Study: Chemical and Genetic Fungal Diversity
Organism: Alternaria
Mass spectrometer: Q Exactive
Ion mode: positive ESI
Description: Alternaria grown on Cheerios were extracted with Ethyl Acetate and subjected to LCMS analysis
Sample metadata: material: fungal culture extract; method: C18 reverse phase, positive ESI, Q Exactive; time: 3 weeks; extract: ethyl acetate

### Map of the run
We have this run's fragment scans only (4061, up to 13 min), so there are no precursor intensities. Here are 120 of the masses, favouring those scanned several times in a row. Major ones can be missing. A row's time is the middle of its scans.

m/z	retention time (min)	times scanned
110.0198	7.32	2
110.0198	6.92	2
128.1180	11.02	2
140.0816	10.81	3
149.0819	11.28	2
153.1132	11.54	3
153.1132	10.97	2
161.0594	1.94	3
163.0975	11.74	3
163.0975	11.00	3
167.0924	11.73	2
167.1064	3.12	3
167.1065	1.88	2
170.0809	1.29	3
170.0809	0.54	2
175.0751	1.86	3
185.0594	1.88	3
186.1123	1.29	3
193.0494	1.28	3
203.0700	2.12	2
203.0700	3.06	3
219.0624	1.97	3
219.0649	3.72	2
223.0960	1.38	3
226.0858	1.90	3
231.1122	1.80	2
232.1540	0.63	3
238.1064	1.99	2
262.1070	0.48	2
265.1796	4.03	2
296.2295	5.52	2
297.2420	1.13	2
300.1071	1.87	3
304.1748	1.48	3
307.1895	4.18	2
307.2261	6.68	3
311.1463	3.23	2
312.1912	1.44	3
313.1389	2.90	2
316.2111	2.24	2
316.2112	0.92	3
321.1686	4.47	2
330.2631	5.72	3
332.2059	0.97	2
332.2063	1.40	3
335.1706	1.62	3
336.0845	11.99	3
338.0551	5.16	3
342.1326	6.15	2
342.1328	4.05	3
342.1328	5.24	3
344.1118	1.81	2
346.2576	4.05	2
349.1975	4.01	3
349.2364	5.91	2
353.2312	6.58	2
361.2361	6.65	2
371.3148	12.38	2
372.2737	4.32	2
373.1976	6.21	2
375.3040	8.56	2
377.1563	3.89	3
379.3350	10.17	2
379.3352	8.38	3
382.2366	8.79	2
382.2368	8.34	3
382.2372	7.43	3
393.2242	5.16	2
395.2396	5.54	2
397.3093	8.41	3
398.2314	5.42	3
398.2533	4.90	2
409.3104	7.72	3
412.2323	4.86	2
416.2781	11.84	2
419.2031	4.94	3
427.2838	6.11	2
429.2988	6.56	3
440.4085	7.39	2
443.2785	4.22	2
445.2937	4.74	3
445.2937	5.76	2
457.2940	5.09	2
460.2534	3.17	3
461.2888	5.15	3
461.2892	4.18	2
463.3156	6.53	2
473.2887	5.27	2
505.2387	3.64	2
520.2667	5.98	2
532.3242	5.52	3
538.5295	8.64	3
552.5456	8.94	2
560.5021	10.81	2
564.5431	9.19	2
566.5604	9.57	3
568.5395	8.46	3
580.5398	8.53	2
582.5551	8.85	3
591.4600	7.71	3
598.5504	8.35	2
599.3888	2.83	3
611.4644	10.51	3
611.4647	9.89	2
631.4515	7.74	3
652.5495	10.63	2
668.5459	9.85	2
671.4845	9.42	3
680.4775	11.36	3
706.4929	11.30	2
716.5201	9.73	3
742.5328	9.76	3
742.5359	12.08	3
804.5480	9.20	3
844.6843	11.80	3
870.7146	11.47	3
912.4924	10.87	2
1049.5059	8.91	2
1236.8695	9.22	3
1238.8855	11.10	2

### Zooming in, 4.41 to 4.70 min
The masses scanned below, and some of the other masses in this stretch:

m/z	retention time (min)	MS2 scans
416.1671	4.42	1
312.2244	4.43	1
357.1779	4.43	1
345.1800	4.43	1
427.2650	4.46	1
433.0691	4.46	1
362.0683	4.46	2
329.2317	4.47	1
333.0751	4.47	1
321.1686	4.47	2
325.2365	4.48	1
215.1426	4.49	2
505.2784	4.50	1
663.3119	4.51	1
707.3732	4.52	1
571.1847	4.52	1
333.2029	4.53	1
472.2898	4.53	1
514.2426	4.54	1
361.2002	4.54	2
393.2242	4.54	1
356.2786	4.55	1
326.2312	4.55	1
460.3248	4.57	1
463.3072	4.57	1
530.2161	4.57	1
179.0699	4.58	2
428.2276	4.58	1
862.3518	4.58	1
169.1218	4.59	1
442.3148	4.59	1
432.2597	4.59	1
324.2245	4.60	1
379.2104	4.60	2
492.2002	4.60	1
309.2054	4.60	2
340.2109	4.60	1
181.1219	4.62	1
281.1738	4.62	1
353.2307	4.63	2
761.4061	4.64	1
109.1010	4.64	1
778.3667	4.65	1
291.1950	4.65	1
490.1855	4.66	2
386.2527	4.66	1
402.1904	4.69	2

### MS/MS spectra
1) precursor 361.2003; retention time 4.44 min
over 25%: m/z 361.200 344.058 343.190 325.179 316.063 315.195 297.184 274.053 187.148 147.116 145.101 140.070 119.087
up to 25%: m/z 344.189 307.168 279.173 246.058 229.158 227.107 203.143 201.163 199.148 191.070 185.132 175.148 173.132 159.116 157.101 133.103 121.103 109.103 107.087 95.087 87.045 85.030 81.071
The ion is C21H29O5+.
Peak formulas, by exact mass:
- 145.101: C11H13+
- 147.116: C11H15+
- 157.101: C12H13+
- 159.116: C12H15+
- 173.132: C13H17+
- 175.148: C13H19+
- 185.132: C14H17+
- 187.148: C14H19+
- 191.070: C11H11O3+
- 199.148: C15H19+
- 201.163: C15H21+
- 203.143: C14H19O+
- 227.107: C15H15O2+
- 229.158: C16H21O+
- 279.173: C20H23O+
- 297.184: C20H25O2+
- 307.168: C21H23O2+
- 315.195: C20H27O3+
- 325.179: C21H25O3+
- 343.190: C21H27O4+
- 361.200: precursor

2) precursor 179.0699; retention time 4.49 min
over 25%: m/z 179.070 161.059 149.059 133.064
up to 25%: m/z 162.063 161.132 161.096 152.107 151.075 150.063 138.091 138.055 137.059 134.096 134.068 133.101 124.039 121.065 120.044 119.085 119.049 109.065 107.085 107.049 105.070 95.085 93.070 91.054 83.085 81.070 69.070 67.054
Likely formula C10H10O3 ([M+H]+, ion C10H11O3+).
Peak formulas, by exact mass:
- 81.070: C6H9+
- 91.054: C7H7+
- 105.070: C8H9+
- 109.065: C7H9O+
- 121.065: C8H9O+
- 133.064: C9H9O+
- 149.059: C9H9O2+
- 151.075: C9H11O2+
- 161.059: C10H9O2+
- 179.070: precursor

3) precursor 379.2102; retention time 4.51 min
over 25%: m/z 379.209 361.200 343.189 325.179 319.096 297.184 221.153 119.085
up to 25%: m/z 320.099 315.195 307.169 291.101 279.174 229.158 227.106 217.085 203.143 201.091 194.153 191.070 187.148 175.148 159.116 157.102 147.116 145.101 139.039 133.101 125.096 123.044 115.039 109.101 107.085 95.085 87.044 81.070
The ion is C21H31O6+.
Peak formulas, by exact mass:
- 81.070: C6H9+
- 87.044: C4H7O2+
- 95.085: C7H11+
- 107.085: C8H11+
- 109.101: C8H13+
- 115.039: C5H7O3+
- 119.085: C9H11+
- 123.044: C7H7O2+
- 125.096: C8H13O+
- 133.101: C10H13+
- 139.039: C7H7O3+
- 145.101: C11H13+
- 147.116: C11H15+
- 157.102: C12H13+
- 159.116: C12H15+
- 175.148: C13H19+
- 187.148: C14H19+
- 191.070: C11H11O3+
- 201.091: C13H13O2+
- 203.143: C14H19O+
- 217.085: C13H13O3+
- 221.153: C14H21O2+
- 229.158: C16H21O+
- 279.174: C20H23O+
- 297.184: C20H25O2+
- 307.169: C21H23O2+
- 315.195: C20H27O3+
- 325.179: C21H25O3+
- 343.189: C21H27O4+
- 361.200: C21H29O5+
- 379.209: precursor
Candidates for C21H30O6 [M+H]+, with the chance of each:
- 0.07 Tricycloalterfurene F, CC(=CC1CC2(C)OC3=C(CC2O1)C(=O)C(O)CC3)CCCC(C)C(=O)O
- 0.03 Tricycloalterfurene E, CC(=CC1CC2(C)OC3=C(CC2O1)C(=O)CCC3O)CCCC(C)C(=O)O
- 0.90 something else

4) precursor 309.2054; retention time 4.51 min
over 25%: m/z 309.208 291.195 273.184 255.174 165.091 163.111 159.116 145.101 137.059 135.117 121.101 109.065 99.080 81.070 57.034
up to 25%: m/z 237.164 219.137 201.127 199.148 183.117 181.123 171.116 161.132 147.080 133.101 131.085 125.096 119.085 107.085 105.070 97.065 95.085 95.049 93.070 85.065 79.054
The ion is C18H29O4+.
Peak formulas, by exact mass:
- 57.034: C3H5O+
- 79.054: C6H7+
- 81.070: C6H9+
- 85.065: C5H9O+
- 93.070: C7H9+
- 95.049: C6H7O+
- 95.085: C7H11+
- 97.065: C6H9O+
- 99.080: C6H11O+
- 105.070: C8H9+
- 107.085: C8H11+
- 109.065: C7H9O+
- 119.085: C9H11+
- 125.096: C8H13O+
- 131.085: C10H11+
- 133.101: C10H13+
- 135.117: C10H15+
- 137.059: C8H9O2+
- 145.101: C11H13+
- 147.080: C10H11O+
- 159.116: C12H15+
- 161.132: C12H17+
- 163.111: C11H15O+
- 165.091: C10H13O2+
- 181.123: C11H17O2+
- 199.148: C15H19+
- 219.137: C14H19O2+
- 237.164: C18H21+
- 255.174: C18H23O+
- 273.184: C18H25O2+
- 291.195: C18H27O3+
- 309.208: precursor

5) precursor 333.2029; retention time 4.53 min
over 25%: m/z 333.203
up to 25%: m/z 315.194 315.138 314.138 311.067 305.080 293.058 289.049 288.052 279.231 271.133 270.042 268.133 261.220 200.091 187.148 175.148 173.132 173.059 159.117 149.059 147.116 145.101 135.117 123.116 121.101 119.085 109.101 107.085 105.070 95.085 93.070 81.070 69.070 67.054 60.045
The ion is C18H30NaO4+. A better scan would help confirm this.

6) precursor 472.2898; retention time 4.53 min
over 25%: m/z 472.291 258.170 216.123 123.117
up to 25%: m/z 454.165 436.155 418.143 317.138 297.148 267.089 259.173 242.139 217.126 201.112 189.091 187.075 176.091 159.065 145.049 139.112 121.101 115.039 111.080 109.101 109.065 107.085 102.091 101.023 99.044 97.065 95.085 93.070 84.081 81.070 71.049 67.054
Best ion formula, uncertain: C24H42NO8+. A better scan would help confirm this.
Peak formulas, by exact mass:
- 71.049: C4H7O+
- 81.070: C6H9+
- 84.081: C5H10N+
- 95.085: C7H11+
- 97.065: C6H9O+
- 99.044: C5H7O2+
- 101.023: C4H5O3+
- 102.091: C5H12NO+
- 107.085: C8H11+
- 111.080: C7H11O+
- 115.039: C5H7O3+
- 123.117: C9H15+
- 145.049: C6H9O4+
- 159.065: C7H11O4+
- 176.091: C7H14NO4+
- 189.091: C12H13O2+
- 201.112: C10H17O4+
- 216.123: C10H18NO4+
- 258.170: C13H24NO4+
- 472.291: precursor

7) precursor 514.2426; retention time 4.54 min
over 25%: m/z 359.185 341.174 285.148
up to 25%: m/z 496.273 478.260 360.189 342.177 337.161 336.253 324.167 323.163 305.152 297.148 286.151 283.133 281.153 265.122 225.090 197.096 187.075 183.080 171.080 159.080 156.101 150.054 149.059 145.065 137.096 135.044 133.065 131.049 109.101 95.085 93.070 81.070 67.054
Best ion formula, uncertain: C28H36NO8+.
Peak formulas, by exact mass:
- 81.070: C6H9+
- 131.049: C9H7O+
- 133.065: C9H9O+
- 135.044: C8H7O2+
- 145.065: C10H9O+
- 150.054: C8H8NO2+
- 159.080: C11H11O+
- 171.080: C12H11O+
- 187.075: C12H11O2+
- 225.090: C15H13O2+
- 265.122: C18H17O2+
- 281.153: C19H21O2+
- 283.133: C18H19O3+
- 285.148: C18H21O3+
- 297.148: C19H21O3+
- 305.152: C21H21O2+
- 323.163: C21H23O3+
- 341.174: C21H25O4+
- 359.185: C21H27O5+

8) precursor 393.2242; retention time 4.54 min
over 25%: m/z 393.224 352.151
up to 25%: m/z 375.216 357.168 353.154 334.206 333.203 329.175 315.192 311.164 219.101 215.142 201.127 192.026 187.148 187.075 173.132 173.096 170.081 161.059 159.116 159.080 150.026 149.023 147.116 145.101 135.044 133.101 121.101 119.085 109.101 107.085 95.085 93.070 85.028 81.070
Likely formula C20H34O6 ([M+Na]+, ion C20H34NaO6+).

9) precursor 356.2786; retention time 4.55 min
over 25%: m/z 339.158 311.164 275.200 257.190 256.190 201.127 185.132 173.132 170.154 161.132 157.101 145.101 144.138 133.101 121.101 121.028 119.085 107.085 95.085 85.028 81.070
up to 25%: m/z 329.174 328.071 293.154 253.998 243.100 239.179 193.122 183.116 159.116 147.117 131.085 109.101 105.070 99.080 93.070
Best ion formula, uncertain: C20H38NO4+.
Peak formulas, by exact mass:
- 81.070: C6H9+
- 85.028: C4H5O2+
- 93.070: C7H9+
- 95.085: C7H11+
- 99.080: C6H11O+
- 105.070: C8H9+
- 107.085: C8H11+
- 109.101: C8H13+
- 119.085: C9H11+
- 121.028: C7H5O2+
- 131.085: C10H11+
- 133.101: C10H13+
- 144.138: C8H18NO+
- 145.101: C11H13+
- 147.117: C11H15+
- 157.101: C12H13+
- 159.116: C12H15+
- 161.132: C12H17+
- 170.154: C10H20NO+
- 173.132: C13H17+
- 183.116: C14H15+
- 185.132: C14H17+
- 193.122: C12H17O2+
- 239.179: C18H23+
- 256.190: C14H26NO3+
- 257.190: C18H25O+
- 275.200: C18H27O2+

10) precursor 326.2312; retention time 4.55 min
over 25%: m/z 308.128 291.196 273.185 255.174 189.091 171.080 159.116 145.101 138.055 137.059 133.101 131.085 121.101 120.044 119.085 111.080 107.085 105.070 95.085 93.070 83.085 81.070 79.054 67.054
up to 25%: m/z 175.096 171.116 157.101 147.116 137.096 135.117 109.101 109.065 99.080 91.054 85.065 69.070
Best ion formula, uncertain: C18H32NO4+. A better scan would help confirm this.
Peak formulas, by exact mass:
- 67.054: C5H7+
- 69.070: C5H9+
- 79.054: C6H7+
- 81.070: C6H9+
- 83.085: C6H11+
- 85.065: C5H9O+
- 91.054: C7H7+
- 93.070: C7H9+
- 95.085: C7H11+
- 99.080: C6H11O+
- 105.070: C8H9+
- 107.085: C8H11+
- 109.065: C7H9O+
- 109.101: C8H13+
- 111.080: C7H11O+
- 119.085: C9H11+
- 131.085: C10H11+
- 133.101: C10H13+
- 135.117: C10H15+
- 137.059: C8H9O2+
- 137.096: C9H13O+
- 145.101: C11H13+
- 147.116: C11H15+
- 157.101: C12H13+
- 159.116: C12H15+
- 171.080: C12H11O+
- 171.116: C13H15+
- 175.096: C8H15O4+
- 255.174: C18H23O+
- 273.185: C18H25O2+

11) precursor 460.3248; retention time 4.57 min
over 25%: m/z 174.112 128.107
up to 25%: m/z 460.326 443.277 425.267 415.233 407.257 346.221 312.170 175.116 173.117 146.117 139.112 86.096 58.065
Small ions: 174.112 C8H16NO3+, 128.107 C7H14NO+. Formula candidates: C24H46NO7+, score 0.11. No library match.

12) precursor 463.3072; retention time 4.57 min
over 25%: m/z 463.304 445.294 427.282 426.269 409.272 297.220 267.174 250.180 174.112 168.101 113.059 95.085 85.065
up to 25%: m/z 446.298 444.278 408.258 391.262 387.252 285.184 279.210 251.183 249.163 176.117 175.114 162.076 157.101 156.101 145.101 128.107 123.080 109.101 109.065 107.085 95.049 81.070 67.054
Small ions: 174.112 C8H16NO3+, 162.076 C6H12NO4+, 157.101 C12H13+, 156.101 C8H14NO2+, 145.101 C11H13+, 128.107 C7H14NO+, 123.080 C8H11O+, 113.059 C6H9O2+, 109.101 C8H13+, 109.065 C7H9O+, 107.085 C8H11+, 95.085 C7H11+, 95.049 C6H7O+, 85.065 C5H9O+, 81.070 C6H9+, 67.054 C5H7+. Formula: undetermined. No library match.

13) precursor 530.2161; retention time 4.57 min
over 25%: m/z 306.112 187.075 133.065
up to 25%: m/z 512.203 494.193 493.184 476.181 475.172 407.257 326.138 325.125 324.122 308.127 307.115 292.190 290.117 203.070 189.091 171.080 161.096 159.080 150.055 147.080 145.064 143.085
Best ion formula, uncertain: C31H32NO7+.
Peak formulas, by exact mass:
- 133.065: C9H9O+
- 145.064: C10H9O+
- 150.055: C8H8NO2+
- 161.096: C11H13O+
- 171.080: C12H11O+
- 187.075: C12H11O2+
- 306.112: C19H16NO3+
- 324.122: C19H18NO4+
- 326.138: C19H20NO4+

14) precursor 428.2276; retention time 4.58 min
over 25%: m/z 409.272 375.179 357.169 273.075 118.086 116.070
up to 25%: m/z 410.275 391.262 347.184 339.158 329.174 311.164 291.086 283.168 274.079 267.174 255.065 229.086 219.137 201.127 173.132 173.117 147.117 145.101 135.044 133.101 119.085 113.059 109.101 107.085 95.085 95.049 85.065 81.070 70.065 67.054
Best ion formula, uncertain: C21H34NO8+. A better scan would help confirm this.
Peak formulas, by exact mass:
- 67.054: C5H7+
- 81.070: C6H9+
- 85.065: C5H9O+
- 95.049: C6H7O+
- 95.085: C7H11+
- 107.085: C8H11+
- 109.101: C8H13+
- 113.059: C6H9O2+
- 119.085: C9H11+
- 133.101: C10H13+
- 135.044: C8H7O2+
- 145.101: C11H13+
- 147.117: C11H15+
- 173.117: C9H17O3+
- 173.132: C13H17+
- 201.127: C14H17O+
- 219.137: C14H19O2+
- 229.086: C14H13O3+
- 267.174: C19H23O+
- 283.168: C19H23O2+
- 311.164: C20H23O3+
- 329.174: C20H25O4+
- 339.158: C21H23O4+
- 347.184: C20H27O5+
- 357.169: C21H25O5+
- 375.179: C21H27O6+

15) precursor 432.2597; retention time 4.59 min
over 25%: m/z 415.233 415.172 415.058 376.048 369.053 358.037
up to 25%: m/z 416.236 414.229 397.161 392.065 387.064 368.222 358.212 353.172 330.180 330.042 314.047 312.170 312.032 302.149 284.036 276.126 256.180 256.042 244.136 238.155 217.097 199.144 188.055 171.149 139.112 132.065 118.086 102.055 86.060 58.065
The ion is C22H34N5O4+. A better scan would help confirm this. Some main peaks are unassigned, so the spectrum may be mixed.

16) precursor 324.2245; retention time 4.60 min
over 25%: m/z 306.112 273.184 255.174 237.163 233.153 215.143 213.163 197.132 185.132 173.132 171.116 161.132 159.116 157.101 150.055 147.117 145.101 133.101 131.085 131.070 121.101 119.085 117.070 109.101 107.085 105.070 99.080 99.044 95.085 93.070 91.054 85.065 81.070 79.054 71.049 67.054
Small ions: 131.070 C6H11O3+, 119.085 C9H11+, 117.070 C9H9+, 109.101 C8H13+, 107.085 C8H11+, 105.070 C8H9+, 99.080 C6H11O+, 99.044 C5H7O2+, 95.085 C7H11+, 93.070 C7H9+, 91.054 C7H7+, 85.065 C5H9O+, 81.070 C6H9+, 79.054 C6H7+, 71.049 C4H7O+, 67.054 C5H7+. Formula: undetermined. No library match.

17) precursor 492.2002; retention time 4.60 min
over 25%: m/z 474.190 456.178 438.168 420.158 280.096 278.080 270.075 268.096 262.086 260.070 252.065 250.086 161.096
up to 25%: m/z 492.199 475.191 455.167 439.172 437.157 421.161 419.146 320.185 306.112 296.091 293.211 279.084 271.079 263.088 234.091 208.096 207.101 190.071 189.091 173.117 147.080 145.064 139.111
The ion is C28H30NO7+.
Peak formulas, by exact mass:
- 139.111: C9H15O+
- 145.064: C10H9O+
- 147.080: C10H11O+
- 161.096: C11H13O+
- 173.117: C9H17O3+
- 189.091: C12H13O2+
- 190.071: C7H12NO5+
- 207.101: C12H15O3+
- 208.096: C11H14NO3+
- 234.091: C16H12NO+
- 250.086: C16H12NO2+
- 252.065: C15H10NO3+
- 260.070: C17H10NO2+
- 262.086: C17H12NO2+
- 268.096: C16H14NO3+
- 270.075: C15H12NO4+
- 278.080: C17H12NO3+
- 280.096: C17H14NO3+
- 296.091: C17H14NO4+
- 306.112: C19H16NO3+
- 420.158: C28H22NO3+
- 438.168: C28H24NO4+
- 456.178: C28H26NO5+
- 474.190: C28H28NO6+
- 492.199: precursor

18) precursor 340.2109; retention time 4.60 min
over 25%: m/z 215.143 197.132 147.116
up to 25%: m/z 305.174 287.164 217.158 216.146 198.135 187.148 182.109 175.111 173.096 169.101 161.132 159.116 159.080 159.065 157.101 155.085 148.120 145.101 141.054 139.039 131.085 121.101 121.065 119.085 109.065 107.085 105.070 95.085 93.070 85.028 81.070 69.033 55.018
Likely formula C18H26O5 ([M+NH4]+, ion C18H30NO5+).
Peak formulas, by exact mass:
- 55.018: C3H3O+
- 69.033: C4H5O+
- 85.028: C4H5O2+
- 105.070: C8H9+
- 119.085: C9H11+
- 131.085: C10H11+
- 139.039: C7H7O3+
- 141.054: C7H9O3+
- 145.101: C11H13+
- 147.116: C11H15+
- 155.085: C12H11+
- 159.116: C12H15+
- 169.101: C13H13+
- 187.148: C14H19+
- 197.132: C15H17+
- 215.143: C15H19O+
- 217.158: C15H21O+
- 287.164: C18H23O3+
- 305.174: C18H25O4+

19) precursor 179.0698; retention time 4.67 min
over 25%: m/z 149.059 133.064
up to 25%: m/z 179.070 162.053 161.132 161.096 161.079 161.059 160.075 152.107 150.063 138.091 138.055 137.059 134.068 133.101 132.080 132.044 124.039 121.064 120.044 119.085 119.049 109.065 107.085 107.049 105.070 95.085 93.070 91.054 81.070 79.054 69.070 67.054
Likely formula C10H10O3 ([M+H]+, ion C10H11O3+).
Peak formulas, by exact mass:
- 81.070: C6H9+
- 91.054: C7H7+
- 95.085: C7H11+
- 105.070: C8H9+
- 109.065: C7H9O+
- 121.064: C8H9O+
- 133.064: C9H9O+
- 149.059: C9H9O2+
- 161.059: C10H9O2+
- 179.070: precursor

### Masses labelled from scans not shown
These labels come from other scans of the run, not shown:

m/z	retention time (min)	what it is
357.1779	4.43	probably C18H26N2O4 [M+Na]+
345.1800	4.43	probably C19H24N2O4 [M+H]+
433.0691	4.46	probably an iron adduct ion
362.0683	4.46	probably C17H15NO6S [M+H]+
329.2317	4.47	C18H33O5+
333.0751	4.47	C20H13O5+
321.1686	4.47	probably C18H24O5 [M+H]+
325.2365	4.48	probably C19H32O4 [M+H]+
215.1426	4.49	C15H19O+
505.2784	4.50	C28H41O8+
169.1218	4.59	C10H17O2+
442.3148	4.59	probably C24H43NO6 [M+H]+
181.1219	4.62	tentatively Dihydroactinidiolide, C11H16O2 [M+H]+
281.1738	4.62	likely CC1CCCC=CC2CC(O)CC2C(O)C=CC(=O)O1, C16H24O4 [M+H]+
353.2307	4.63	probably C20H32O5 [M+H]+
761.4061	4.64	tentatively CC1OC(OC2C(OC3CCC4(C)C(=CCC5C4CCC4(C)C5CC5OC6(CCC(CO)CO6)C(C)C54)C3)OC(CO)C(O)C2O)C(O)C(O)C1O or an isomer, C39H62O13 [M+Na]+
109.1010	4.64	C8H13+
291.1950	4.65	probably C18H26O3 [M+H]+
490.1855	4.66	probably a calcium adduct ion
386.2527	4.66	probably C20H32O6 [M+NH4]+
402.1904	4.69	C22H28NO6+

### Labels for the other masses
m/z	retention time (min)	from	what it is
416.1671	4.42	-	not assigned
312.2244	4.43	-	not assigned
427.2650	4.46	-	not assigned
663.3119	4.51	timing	probably [2M+Na]+ of the molecule that gives 321.1686 (C18H24O5)
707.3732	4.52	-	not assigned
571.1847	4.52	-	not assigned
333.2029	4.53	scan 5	probably C18H30NaO4+
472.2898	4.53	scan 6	tentatively C24H42NO8+
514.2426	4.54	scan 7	tentatively C28H36NO8+
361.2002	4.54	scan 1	C21H29O5+
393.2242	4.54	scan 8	probably C20H34O6 [M+Na]+
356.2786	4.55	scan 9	tentatively C20H38NO4+
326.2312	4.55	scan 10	tentatively C18H32NO4+
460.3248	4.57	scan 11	not assigned
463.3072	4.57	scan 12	not assigned
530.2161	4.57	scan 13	tentatively C31H32NO7+
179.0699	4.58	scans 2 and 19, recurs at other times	probably C10H10O3 [M+H]+ (perhaps background, or a peak's tail)
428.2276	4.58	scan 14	tentatively C21H34NO8+
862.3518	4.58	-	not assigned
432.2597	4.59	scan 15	probably C22H34N5O4+ (the spectrum may be mixed)
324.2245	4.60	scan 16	not assigned
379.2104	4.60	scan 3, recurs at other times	C21H31O6+ (perhaps background, or a peak's tail)
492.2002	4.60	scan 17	C28H30NO7+
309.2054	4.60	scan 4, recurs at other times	C18H29O4+ (perhaps background, or a peak's tail)
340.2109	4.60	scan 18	probably C18H26O5 [M+NH4]+
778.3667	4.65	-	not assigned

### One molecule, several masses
- At 4.47 min, 2 masses probably come from one molecule, C18H24O5: 321.1686 [M+H]+ and 663.3119 [2M+Na]+.